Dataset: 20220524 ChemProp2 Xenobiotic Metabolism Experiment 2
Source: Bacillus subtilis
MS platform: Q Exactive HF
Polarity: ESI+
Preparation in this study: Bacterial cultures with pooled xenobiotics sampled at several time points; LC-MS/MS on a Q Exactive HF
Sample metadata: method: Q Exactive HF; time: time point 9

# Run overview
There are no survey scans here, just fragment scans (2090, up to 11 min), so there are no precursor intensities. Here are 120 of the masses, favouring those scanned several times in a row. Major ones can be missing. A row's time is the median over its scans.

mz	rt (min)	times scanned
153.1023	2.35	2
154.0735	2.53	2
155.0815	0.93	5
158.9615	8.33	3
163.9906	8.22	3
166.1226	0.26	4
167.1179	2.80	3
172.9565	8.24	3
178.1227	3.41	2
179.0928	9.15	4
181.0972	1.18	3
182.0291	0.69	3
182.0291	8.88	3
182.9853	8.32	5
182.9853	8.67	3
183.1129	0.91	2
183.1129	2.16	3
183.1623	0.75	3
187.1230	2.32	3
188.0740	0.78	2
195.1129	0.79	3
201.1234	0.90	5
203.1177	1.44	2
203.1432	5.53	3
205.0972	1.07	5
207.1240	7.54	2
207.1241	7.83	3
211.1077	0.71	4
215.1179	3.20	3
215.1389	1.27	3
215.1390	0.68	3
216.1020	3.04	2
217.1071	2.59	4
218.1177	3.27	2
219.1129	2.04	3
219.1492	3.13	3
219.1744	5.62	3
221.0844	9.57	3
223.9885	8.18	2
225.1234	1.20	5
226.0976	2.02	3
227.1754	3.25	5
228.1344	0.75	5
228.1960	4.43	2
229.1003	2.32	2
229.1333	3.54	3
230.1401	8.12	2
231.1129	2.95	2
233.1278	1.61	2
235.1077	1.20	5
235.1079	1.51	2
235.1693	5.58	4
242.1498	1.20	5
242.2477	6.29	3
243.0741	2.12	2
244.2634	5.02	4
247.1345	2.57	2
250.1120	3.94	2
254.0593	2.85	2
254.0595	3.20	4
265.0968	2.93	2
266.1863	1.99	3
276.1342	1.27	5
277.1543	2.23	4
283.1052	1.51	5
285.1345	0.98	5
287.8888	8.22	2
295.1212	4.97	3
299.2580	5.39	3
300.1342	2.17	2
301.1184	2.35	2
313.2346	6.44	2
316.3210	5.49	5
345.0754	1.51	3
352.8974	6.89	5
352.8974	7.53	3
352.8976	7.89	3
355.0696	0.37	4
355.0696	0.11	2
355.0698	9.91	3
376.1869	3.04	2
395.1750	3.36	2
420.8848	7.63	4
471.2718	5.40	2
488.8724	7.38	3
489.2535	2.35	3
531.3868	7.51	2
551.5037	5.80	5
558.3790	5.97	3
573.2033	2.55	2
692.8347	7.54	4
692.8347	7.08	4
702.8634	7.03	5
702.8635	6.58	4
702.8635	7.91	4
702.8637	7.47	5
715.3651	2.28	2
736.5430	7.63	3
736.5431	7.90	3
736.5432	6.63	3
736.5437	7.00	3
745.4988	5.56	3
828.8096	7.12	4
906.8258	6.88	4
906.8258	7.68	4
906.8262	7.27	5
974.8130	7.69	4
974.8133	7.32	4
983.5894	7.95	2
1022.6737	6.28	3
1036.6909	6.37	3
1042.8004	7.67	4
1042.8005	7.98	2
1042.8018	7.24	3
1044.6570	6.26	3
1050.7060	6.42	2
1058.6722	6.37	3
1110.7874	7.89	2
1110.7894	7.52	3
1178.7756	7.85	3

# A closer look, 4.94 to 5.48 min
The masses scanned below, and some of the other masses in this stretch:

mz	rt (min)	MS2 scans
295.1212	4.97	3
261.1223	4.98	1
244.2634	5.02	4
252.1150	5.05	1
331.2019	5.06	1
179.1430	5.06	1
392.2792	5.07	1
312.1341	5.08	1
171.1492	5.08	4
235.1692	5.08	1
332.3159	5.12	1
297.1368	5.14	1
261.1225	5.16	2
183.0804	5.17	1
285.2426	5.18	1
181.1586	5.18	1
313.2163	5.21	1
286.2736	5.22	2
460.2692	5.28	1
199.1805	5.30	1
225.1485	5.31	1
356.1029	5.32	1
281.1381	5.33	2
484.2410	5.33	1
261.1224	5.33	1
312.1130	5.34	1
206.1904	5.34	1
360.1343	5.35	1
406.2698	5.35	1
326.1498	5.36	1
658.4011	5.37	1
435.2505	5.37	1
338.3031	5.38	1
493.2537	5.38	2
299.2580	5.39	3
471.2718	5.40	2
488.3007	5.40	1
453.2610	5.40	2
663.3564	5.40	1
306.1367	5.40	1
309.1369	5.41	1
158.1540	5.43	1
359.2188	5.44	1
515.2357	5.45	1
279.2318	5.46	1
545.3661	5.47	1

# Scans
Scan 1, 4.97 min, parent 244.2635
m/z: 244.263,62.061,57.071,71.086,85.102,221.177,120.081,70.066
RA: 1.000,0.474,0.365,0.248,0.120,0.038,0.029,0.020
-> Ion C15H34NO+, likely [M+H]+ of C15H33NO; structure open.
Peak formulas, by exact mass: 57.071 C4H9+; 62.061 C2H8NO+; 70.066 C4H8N+; 71.086 C5H11+; 85.102 C6H13+; 244.263 C15H34NO+ (precursor)
Chance of each structure for C15H33NO [M+H]+: 2-(tridecan-2-ylamino)ethanol, CCCCCCCCCCCC(C)NCCO: 0.16; none of these: 0.84

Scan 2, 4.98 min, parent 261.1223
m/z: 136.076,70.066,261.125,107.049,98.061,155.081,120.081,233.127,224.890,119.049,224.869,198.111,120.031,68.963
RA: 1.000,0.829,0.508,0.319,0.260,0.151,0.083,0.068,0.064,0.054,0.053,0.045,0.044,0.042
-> Putatively cyclo(tyrosyl-prolyl) (C14H16N2O3, [M+H]+): c1cc(CC2N=C(O)C3CCCN3C2=O)ccc1O.
Peak formulas, by exact mass: 70.066 C4H8N+ pyrrolinium (proline/pyrrolidine immonium); 98.061 C5H8NO+; 107.049 C7H7O+ hydroxybenzyl; 119.049 C8H7O+; 136.076 C8H10NO+ tyrosine immonium; 155.081 C7H11N2O2+; 261.125 C14H17N2O3+ (precursor)

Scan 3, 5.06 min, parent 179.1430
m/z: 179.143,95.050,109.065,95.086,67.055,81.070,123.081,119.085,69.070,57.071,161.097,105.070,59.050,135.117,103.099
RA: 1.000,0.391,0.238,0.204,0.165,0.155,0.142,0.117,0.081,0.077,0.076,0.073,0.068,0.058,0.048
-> Composition C12H19O+; not identified further.
Peak formulas, by exact mass: 57.071 C4H9+; 59.050 C3H7O+; 67.055 C5H7+; 69.070 C5H9+; 81.070 C6H9+ loss of C6H10O; 95.050 C6H7O+ loss of C6H12; 95.086 C7H11+ loss of C5H8O; 105.070 C8H9+ loss of C4H10O; 109.065 C7H9O+ loss of C5H10; 119.085 C9H11+ loss of C3H8O; 123.081 C8H11O+ loss of C4H8; 135.117 C10H15+ loss of C2H4O; 179.143 C12H19O+ (precursor)

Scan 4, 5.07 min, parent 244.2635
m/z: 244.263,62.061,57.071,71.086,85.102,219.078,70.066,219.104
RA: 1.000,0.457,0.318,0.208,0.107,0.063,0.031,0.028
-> Ion C15H34NO+, likely [M+H]+ of C15H33NO; structure open.
Peak formulas, by exact mass: 57.071 C4H9+; 62.061 C2H8NO+; 70.066 C4H8N+; 71.086 C5H11+; 85.102 C6H13+; 244.263 C15H34NO+ (precursor)
Chance of each structure for C15H33NO [M+H]+: 2-(tridecan-2-ylamino)ethanol, CCCCCCCCCCCC(C)NCCO: 0.16; none of these: 0.84

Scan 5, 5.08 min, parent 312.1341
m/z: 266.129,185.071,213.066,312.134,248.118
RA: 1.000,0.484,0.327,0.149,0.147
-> Ion C17H18N3O3+, likely [M+H]+ of C17H17N3O3; structure open.
Peak formulas, by exact mass: 185.071 C11H9N2O+; 213.066 C12H9N2O2+ loss of C5H9NO; 248.118 C16H14N3+ loss of CH2O2 + H2O; 266.129 C16H16N3O+ loss of CH2O2; 312.134 C17H18N3O3+ (precursor)
Chance of each structure for C17H17N3O3 [M+H]+: CC(C)C(NC(=O)c1cc2c(cn1)[nH]c1ccccc12)C(=O)O: 0.31; CC(C)C(NC(=O)c1nccc2c1[nH]c1ccccc12)C(=O)O (in silico): 0.09; none of these: 0.60

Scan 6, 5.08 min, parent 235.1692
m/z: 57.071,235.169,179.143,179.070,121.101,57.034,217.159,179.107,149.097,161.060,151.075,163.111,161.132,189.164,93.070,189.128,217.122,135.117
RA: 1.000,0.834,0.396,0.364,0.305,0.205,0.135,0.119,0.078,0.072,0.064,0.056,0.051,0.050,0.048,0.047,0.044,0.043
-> Ion C15H23O2+, likely [M+H]+ of C15H22O2; structure open.
Peak formulas, by exact mass: 57.034 C3H5O+; 57.071 C4H9+; 93.070 C7H9+; 121.101 C9H13+; 135.117 C10H15+; 149.097 C10H13O+ loss of C5H10O; 151.075 C9H11O2+ loss of C6H12; 161.132 C12H17+ loss of C3H6O2; 163.111 C11H15O+ loss of C4H8O; 179.107 C11H15O2+ loss of C4H8; 179.143 C12H19O+ loss of C3H4O; 189.128 C13H17O+ loss of C2H6O; 189.164 C14H21+ loss of CH2O2; 217.159 C15H21O+ loss of H2O; 235.169 C15H23O2+ (precursor)

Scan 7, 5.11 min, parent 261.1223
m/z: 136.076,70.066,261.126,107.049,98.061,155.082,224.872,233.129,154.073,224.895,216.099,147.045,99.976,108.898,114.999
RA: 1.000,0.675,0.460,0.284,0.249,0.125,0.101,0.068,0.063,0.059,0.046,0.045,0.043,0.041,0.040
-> [M+H]+, C14H16N2O3, O=C1C(Cc2ccc(O)cc2)N=C(O)C2CCCN12, cyclo(tyrosyl-prolyl) [level 2] No standard was run, so an isomer is possible.
Peak formulas, by exact mass: 70.066 C4H8N+ pyrrolinium (proline/pyrrolidine immonium); 98.061 C5H8NO+; 107.049 C7H7O+ hydroxybenzyl; 136.076 C8H10NO+ tyrosine immonium; 147.045 C9H7O2+; 155.082 C7H11N2O2+; 233.129 C13H17N2O2+ loss of CO; 261.126 C14H17N2O3+ (precursor)

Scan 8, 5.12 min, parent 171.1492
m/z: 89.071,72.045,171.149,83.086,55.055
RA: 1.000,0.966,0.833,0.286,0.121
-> Ion C9H19N2O+, likely [M+H]+ of C9H18N2O; structure open.
Peak formulas, by exact mass: 55.055 C4H7+; 72.045 C3H6NO+ loss of C6H13N; 83.086 C6H11+ loss of C3H8N2O; 89.071 C3H9N2O+ loss of C6H10; 171.149 C9H19N2O+ (precursor)
Chance of each structure for C9H18N2O [M+H]+: 3-Cyclohexyl-1,1-dimethylurea, CN(C)C(=O)NC1CCCCC1: 0.28; none of these: 0.72

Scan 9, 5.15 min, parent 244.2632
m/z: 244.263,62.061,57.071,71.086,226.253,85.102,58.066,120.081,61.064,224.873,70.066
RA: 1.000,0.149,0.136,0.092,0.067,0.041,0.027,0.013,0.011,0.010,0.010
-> Ion C15H34NO+, likely [M+H]+ of C15H33NO; structure open.
Peak formulas, by exact mass: 57.071 C4H9+; 58.066 C3H8N+; 61.064 C3H9O+; 62.061 C2H8NO+; 70.066 C4H8N+; 71.086 C5H11+; 85.102 C6H13+; 226.253 C15H32N+ loss of H2O; 244.263 C15H34NO+ (precursor)
Chance of each structure for C15H33NO [M+H]+: 2-(tridecan-2-ylamino)ethanol, CCCCCCCCCCCC(C)NCCO: 0.15; none of these: 0.85

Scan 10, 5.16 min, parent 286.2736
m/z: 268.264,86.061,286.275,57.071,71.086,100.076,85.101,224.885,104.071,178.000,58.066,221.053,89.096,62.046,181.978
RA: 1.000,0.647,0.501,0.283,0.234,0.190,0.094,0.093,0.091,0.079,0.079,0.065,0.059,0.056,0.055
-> Ion C17H36NO2+, likely [M+H]+ of C17H35NO2; structure open.
Peak formulas, by exact mass: 57.071 C4H9+; 58.066 C3H8N+; 71.086 C5H11+; 85.101 C6H13+; 86.061 C4H8NO+; 89.096 C5H13O+; 100.076 C5H10NO+; 104.071 C4H10NO2+; 268.264 C17H34NO+ loss of H2O; 286.275 C17H36NO2+ (precursor)

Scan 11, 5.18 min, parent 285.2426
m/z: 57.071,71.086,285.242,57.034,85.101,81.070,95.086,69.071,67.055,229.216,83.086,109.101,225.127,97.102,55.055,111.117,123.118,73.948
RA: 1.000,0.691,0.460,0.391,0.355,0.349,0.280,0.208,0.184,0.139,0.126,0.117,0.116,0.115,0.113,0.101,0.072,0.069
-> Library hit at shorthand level: MG 14:0 | C17H34O4 | [M+H-H2O]+.
Peak formulas, by exact mass: 55.055 C4H7+; 57.034 C3H5O+; 57.071 C4H9+; 67.055 C5H7+; 69.071 C5H9+; 71.086 C5H11+; 81.070 C6H9+; 83.086 C6H11+; 85.101 C6H13+; 95.086 C7H11+; 97.102 C7H13+; 109.101 C8H13+; 111.117 C8H15+; 123.118 C9H15+; 229.216 C14H29O2+ loss of C3H4O; 285.242 C17H33O3+ (precursor)

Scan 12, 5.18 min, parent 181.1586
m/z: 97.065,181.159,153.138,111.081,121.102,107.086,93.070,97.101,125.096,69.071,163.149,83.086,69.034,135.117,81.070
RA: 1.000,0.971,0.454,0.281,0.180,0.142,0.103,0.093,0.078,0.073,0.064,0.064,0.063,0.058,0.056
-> Composition C12H21O+; not identified further.
Peak formulas, by exact mass: 69.034 C4H5O+; 69.071 C5H9+; 81.070 C6H9+; 83.086 C6H11+ loss of C6H10O; 93.070 C7H9+ loss of C5H12O; 97.065 C6H9O+ loss of C6H12; 97.101 C7H13+ loss of C5H8O; 107.086 C8H11+ loss of C4H10O; 111.081 C7H11O+ loss of C5H10; 121.102 C9H13+ loss of C3H8O; 125.096 C8H13O+ loss of C4H8; 135.117 C10H15+ loss of C2H6O; 163.149 C12H19+ loss of H2O; 181.159 C12H21O+ (precursor)

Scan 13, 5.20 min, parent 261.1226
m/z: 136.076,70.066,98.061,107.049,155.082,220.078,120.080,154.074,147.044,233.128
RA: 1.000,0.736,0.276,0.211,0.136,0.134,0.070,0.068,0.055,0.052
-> Putatively cyclo(tyrosyl-prolyl) (C14H16N2O3, [M+H]+): O=C1C(Cc2ccc(O)cc2)N=C(O)C2CCCN12 Stereochemistry is not determined.
Peak formulas, by exact mass: 70.066 C4H8N+ pyrrolinium (proline/pyrrolidine immonium); 98.061 C5H8NO+; 107.049 C7H7O+ hydroxybenzyl; 136.076 C8H10NO+ tyrosine immonium; 147.044 C9H7O2+; 155.082 C7H11N2O2+; 233.128 C13H17N2O2+ loss of CO

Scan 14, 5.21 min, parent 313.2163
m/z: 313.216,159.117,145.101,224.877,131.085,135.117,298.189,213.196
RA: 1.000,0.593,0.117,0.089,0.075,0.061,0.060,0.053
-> Composition C21H29O2+; not identified further.
Peak formulas, by exact mass: 131.085 C10H11+; 135.117 C10H15+; 145.101 C11H13+; 159.117 C12H15+; 313.216 C21H29O2+ (precursor)

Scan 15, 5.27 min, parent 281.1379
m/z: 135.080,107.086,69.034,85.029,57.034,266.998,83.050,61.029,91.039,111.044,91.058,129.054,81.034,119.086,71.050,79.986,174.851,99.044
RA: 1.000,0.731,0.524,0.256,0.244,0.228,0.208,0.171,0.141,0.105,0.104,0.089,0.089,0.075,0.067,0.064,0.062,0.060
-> Composition C15H21O5+; not identified further.
Peak formulas, by exact mass: 57.034 C3H5O+; 61.029 C2H5O2+; 69.034 C4H5O+; 71.050 C4H7O+; 81.034 C5H5O+; 83.050 C5H7O+; 85.029 C4H5O2+; 91.039 C3H7O3+; 99.044 C5H7O2+; 107.086 C8H11+; 111.044 C6H7O2+; 119.086 C9H11+; 129.054 C6H9O3+; 135.080 C9H11O+
Chance of each structure for C15H22O6 [M+H-H2O]+: Cc1ccc(C2OC(CO)C(O)C(C(O)CO)O2)cc1C: 0.27; Cc1ccc(C2OCC(O)C(C(O)C(O)CO)O2)cc1C: 0.09; Cc1ccc(C2OCC(O)C(C(O)C(O)CO)O2)c(C)c1: 0.07; none of these: 0.57

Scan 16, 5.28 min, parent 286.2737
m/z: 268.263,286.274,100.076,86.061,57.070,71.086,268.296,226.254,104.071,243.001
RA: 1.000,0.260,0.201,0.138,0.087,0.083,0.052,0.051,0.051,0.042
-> Ion C17H36NO2+, likely [M+H]+ of C17H35NO2; structure open.
Peak formulas, by exact mass: 57.070 C4H9+; 71.086 C5H11+; 86.061 C4H8NO+; 100.076 C5H10NO+; 104.071 C4H10NO2+; 226.254 C15H32N+ loss of C2H4O2; 268.263 C17H34NO+ loss of H2O; 286.274 C17H36NO2+ (precursor)

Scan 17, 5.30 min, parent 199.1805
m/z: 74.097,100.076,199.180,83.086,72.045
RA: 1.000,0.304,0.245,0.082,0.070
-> Ion C11H23N2O+, likely [M+H]+ of C11H22N2O; structure open.
Peak formulas, by exact mass: 72.045 C3H6NO+; 74.097 C4H12N+; 83.086 C6H11+; 100.076 C5H10NO+ loss of C6H13N; 199.180 C11H23N2O+ (precursor)
Chance of each structure for C11H22N2O [M+H]+: 3-cyclohexyl-1,1-diethylurea, CCN(CC)C(=O)NC1CCCCC1: 0.20; none of these: 0.80

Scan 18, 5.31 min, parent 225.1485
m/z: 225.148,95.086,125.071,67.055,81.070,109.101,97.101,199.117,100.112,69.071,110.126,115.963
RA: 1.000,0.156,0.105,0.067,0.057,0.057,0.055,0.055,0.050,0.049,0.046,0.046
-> Composition C13H21O3+; not identified further.
Peak formulas, by exact mass: 67.055 C5H7+; 69.071 C5H9+; 81.070 C6H9+; 95.086 C7H11+; 97.101 C7H13+; 109.101 C8H13+; 225.148 C13H21O3+ (precursor)
Chance of each structure for C13H20O3 [M+H]+: 3,7-dimethylocta-1,6-dien-3-yl 3-oxopropanoate, C=CC(C)(CCC=C(C)C)OC(=O)CC=O: 0.16; 3,7-dimethylocta-1,6-dien-3-yl 2-oxopropanoate, C=CC(C)(CCC=C(C)C)OC(=O)C(C)=O: 0.08; none of these: 0.76

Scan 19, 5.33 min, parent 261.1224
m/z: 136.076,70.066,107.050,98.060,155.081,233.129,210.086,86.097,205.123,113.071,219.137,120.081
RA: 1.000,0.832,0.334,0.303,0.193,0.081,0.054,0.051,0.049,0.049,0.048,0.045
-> C14H16N2O3, seen as [M+H]+. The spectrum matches cyclo(tyrosyl-prolyl), O=C1C(Cc2ccc(O)cc2)N=C(O)C2CCCN12 (MSI level 2).
Peak formulas, by exact mass: 70.066 C4H8N+ pyrrolinium (proline/pyrrolidine immonium); 98.060 C5H8NO+; 107.050 C7H7O+ hydroxybenzyl; 113.071 C5H9N2O+; 136.076 C8H10NO+ tyrosine immonium; 155.081 C7H11N2O2+; 233.129 C13H17N2O2+ loss of CO

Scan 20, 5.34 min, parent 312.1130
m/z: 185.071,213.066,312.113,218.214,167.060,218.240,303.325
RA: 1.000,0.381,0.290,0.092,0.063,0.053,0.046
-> Ion C20H14N3O+, likely [M+H]+ of C20H13N3O; structure open.
Peak formulas, by exact mass: 167.060 C11H7N2+; 185.071 C11H9N2O+; 312.113 C20H14N3O+ (precursor)
Chance of each structure for C20H13N3O [M+H]+: (1H-Indol-3-yl)(9H-pyrido[3,4-b]indol-1-yl)methanone, O=C(c1c[nH]c2ccccc12)c1nccc2c1[nH]c1ccccc12: 0.16; Marinoquinoline F, O=C(c1c[nH]c2ccccc12)c1nc2ccccc2c2cc[nH]c12: 0.10; none of these: 0.74

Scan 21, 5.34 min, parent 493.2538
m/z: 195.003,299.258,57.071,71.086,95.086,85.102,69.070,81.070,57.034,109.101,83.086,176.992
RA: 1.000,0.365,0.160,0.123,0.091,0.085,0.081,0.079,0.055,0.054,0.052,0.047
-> Lipid LPG 15:0 (C21H43O9P, [M+Na]+); chains and positions are not fixed.
Peak formulas, by exact mass: 57.034 C3H5O+; 57.071 C4H9+; 69.070 C5H9+; 71.086 C5H11+; 81.070 C6H9+; 83.086 C6H11+; 85.102 C6H13+; 95.086 C7H11+; 109.101 C8H13+; 176.992 C3H7NaO5P+; 195.003 C3H9NaO6P+; 299.258 C18H35O3+

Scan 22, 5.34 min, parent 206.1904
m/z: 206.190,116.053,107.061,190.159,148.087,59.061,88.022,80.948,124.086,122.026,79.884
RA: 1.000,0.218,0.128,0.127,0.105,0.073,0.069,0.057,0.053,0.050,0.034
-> Ion C14H24N+, likely [M+H]+ of C14H23N; structure open.

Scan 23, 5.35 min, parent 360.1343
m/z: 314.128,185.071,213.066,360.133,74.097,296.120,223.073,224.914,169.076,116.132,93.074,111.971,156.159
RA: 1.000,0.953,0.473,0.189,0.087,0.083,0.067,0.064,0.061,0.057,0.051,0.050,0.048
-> Composition C21H18N3O3+; not identified further.
Peak formulas, by exact mass: 169.076 C11H9N2+; 185.071 C11H9N2O+; 213.066 C12H9N2O2+; 360.133 C21H18N3O3+ (precursor)

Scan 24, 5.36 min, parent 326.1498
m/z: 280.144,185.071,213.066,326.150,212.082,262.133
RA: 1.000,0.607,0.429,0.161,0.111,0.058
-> Ion C18H20N3O3+, likely [M+H]+ of C18H19N3O3; structure open.
Peak formulas, by exact mass: 185.071 C11H9N2O+; 212.082 C12H10N3O+; 213.066 C12H9N2O2+; 262.133 C17H16N3+ loss of CH2O2 + H2O; 280.144 C17H18N3O+ loss of CH2O2; 326.150 C18H20N3O3+ (precursor)
Chance of each structure for C18H19N3O3 [M+H]+: CCC(C)C(NC(=O)c1cc2c(cn1)[nH]c1ccccc12)C(=O)O: 0.05; CC(C)CC(NC(=O)c1nccc2c1[nH]c1ccccc12)C(=O)O (in silico): 0.04; CC(C)CC(NC(=O)c1cc2c(cn1)[nH]c1ccccc12)C(=O)O: 0.03; none of these: 0.88

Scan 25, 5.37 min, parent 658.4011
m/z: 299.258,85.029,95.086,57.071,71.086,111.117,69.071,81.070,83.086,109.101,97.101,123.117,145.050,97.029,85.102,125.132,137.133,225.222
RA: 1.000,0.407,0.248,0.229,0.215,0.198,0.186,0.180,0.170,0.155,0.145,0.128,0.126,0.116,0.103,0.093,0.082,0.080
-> Tentative composition C30H60NO14+.
Peak formulas, by exact mass: 57.071 C4H9+; 69.071 C5H9+; 71.086 C5H11+; 81.070 C6H9+; 83.086 C6H11+; 85.029 C4H5O2+; 85.102 C6H13+; 95.086 C7H11+; 97.029 C5H5O2+; 97.101 C7H13+; 109.101 C8H13+; 111.117 C8H15+; 123.117 C9H15+; 125.132 C9H17+; 137.133 C10H17+; 145.050 C6H9O4+; 225.222 C15H29O+; 299.258 C18H35O3+

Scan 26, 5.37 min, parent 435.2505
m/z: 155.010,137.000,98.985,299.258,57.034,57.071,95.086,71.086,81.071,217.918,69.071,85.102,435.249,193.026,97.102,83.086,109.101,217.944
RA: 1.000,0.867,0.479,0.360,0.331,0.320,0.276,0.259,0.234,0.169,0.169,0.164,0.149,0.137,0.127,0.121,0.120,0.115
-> Tentatively the lipid LPG 15:0 (C21H43O9P, [M+H-2H2O]+).
Peak formulas, by exact mass: 57.034 C3H5O+; 57.071 C4H9+; 69.071 C5H9+; 71.086 C5H11+; 81.071 C6H9+; 83.086 C6H11+; 85.102 C6H13+; 95.086 C7H11+; 97.102 C7H13+; 98.985 H4O4P+; 109.101 C8H13+; 137.000 C3H6O4P+; 155.010 C3H8O5P+; 193.026 C6H10O5P+; 299.258 C18H35O3+; 435.249 C21H40O7P+ (precursor)

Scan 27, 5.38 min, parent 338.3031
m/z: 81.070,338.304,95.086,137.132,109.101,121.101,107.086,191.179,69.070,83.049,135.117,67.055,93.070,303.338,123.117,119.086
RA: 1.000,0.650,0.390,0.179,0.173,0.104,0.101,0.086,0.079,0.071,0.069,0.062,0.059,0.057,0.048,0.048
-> Composition C19H41NNaO2+; not identified further. This ion alone may not settle the call.
Peak formulas, by exact mass: 67.055 C5H7+; 69.070 C5H9+; 81.070 C6H9+; 83.049 C5H7O+; 93.070 C7H9+; 95.086 C7H11+; 107.086 C8H11+; 109.101 C8H13+; 121.101 C9H13+; 123.117 C9H15+; 135.117 C10H15+; 137.132 C10H17+; 338.304 C19H41NNaO2+ (precursor)

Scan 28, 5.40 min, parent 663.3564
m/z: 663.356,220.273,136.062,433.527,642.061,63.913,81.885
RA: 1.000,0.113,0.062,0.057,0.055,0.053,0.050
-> Composition C30H56NaO14+; not identified further. This ion alone may not settle the call.

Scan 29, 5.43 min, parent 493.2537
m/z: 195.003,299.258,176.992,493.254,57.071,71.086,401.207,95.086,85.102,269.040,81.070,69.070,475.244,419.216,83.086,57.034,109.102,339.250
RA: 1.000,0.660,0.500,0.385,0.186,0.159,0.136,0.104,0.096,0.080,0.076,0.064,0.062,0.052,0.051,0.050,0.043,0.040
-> Lipid LPG 15:0 (C21H43O9P, [M+Na]+); chains and positions are not fixed.
Peak formulas, by exact mass: 57.034 C3H5O+; 57.071 C4H9+; 69.070 C5H9+; 71.086 C5H11+; 81.070 C6H9+; 83.086 C6H11+; 85.102 C6H13+; 95.086 C7H11+; 109.102 C8H13+; 176.992 C3H7NaO5P+; 195.003 C3H9NaO6P+; 269.040 C6H15NaO8P+; 299.258 C18H35O3+; 339.250 C18H36NaO4+; 401.207 C18H35NaO6P+ loss of C3H8O3; 419.216 C18H37NaO7P+ loss of C3H6O2; 475.244 C21H41NaO8P+ loss of H2O; 493.254 C21H43NaO9P+ (precursor)

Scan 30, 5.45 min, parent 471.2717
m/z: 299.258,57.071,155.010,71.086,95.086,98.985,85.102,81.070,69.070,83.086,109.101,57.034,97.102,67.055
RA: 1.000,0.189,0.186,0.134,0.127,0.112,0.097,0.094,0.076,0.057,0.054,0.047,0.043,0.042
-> Comes out with scan 21, and the two masses fit one molecule, C21H43O9P, as [M+Na]+ there and [M+H]+ here. Lipid LPG 15:0 (C21H43O9P, [M+H]+); chains and positions are not fixed.
Peak formulas, by exact mass: 57.034 C3H5O+; 57.071 C4H9+; 67.055 C5H7+; 69.070 C5H9+; 71.086 C5H11+; 81.070 C6H9+; 83.086 C6H11+; 85.102 C6H13+; 95.086 C7H11+; 97.102 C7H13+; 98.985 H4O4P+; 109.101 C8H13+; 155.010 C3H8O5P+; 299.258 C18H35O3+

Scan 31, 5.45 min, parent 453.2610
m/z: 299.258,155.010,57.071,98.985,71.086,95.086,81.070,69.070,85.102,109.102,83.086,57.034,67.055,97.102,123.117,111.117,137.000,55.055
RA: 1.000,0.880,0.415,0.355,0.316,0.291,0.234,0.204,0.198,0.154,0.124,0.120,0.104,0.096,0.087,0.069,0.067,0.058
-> Elutes with scan 21, and together they fit one molecule, C21H43O9P, as [M+Na]+ there and [M+H-H2O]+ here. So this ion is probably C21H42O8P+.
Peak formulas, by exact mass: 55.055 C4H7+; 57.034 C3H5O+; 57.071 C4H9+; 67.055 C5H7+; 69.070 C5H9+; 71.086 C5H11+; 81.070 C6H9+; 83.086 C6H11+; 85.102 C6H13+; 95.086 C7H11+; 97.102 C7H13+; 98.985 H4O4P+; 109.102 C8H13+; 111.117 C8H15+; 123.117 C9H15+; 137.000 C3H6O4P+; 155.010 C3H8O5P+; 299.258 C18H35O3+

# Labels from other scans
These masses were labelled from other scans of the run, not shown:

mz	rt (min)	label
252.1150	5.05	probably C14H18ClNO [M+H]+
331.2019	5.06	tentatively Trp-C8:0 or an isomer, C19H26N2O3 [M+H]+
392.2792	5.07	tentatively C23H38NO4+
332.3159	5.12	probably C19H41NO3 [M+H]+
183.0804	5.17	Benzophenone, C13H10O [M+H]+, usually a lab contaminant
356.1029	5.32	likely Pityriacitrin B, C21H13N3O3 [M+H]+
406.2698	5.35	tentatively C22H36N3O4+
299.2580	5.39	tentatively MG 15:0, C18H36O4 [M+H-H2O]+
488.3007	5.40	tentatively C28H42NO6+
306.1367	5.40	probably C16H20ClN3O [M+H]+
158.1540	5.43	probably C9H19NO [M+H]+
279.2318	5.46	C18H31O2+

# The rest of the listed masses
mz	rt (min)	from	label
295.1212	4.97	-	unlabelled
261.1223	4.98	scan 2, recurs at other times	putatively cyclo(tyrosyl-prolyl), C14H16N2O3 [M+H]+ (perhaps background, or a peak's tail)
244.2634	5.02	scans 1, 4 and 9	probably C15H33NO [M+H]+
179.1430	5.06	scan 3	C12H19O+
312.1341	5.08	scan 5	probably C17H17N3O3 [M+H]+
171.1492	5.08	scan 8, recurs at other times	probably C9H18N2O [M+H]+ (perhaps background, or a peak's tail)
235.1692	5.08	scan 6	probably C15H22O2 [M+H]+
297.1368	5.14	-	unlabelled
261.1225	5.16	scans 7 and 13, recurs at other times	putatively cyclo(tyrosyl-prolyl), C14H16N2O3 [M+H]+ (perhaps background, or a peak's tail)
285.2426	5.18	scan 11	putatively MG 14:0, C17H34O4 [M+H-H2O]+
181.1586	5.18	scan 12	C12H21O+
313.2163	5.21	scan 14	C21H29O2+
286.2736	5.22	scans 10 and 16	probably C17H35NO2 [M+H]+
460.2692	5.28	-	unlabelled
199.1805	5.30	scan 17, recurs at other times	probably C11H22N2O [M+H]+ (perhaps background, or a peak's tail)
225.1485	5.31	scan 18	C13H21O3+
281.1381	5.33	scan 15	C15H21O5+
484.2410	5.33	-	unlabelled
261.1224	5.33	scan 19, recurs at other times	putatively cyclo(tyrosyl-prolyl), C14H16N2O3 [M+H]+ (perhaps background, or a peak's tail)
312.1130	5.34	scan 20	probably C20H13N3O [M+H]+
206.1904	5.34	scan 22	probably C14H23N [M+H]+
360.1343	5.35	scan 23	C21H18N3O3+
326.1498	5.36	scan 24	probably C18H19N3O3 [M+H]+
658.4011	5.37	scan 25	tentatively C30H60NO14+
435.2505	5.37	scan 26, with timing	probably [M+H-2H2O]+ of the molecule that gives 471.2718 (LPG 15:0)
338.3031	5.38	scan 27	probably C19H41NNaO2+
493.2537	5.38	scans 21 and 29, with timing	probably [M+Na]+ of the molecule that gives 471.2718 (LPG 15:0)
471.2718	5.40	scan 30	LPG 15:0, C21H43O9P [M+H]+
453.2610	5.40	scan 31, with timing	probably [M+H-H2O]+ of the molecule that gives 471.2718 (LPG 15:0)
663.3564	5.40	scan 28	probably C30H56NaO14+
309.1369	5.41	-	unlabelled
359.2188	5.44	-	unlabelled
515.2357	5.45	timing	probably [M+2Na-H]+ of the molecule that gives 471.2718 (LPG 15:0)
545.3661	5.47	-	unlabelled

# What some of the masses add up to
- At 5.40 min, 5 masses probably come from one molecule, LPG 15:0 (C21H43O9P): 471.2718 [M+H]+, 493.2537 [M+Na]+, 453.2610 [M+H-H2O]+, 435.2505 [M+H-2H2O]+ and 515.2357 [M+2Na-H]+.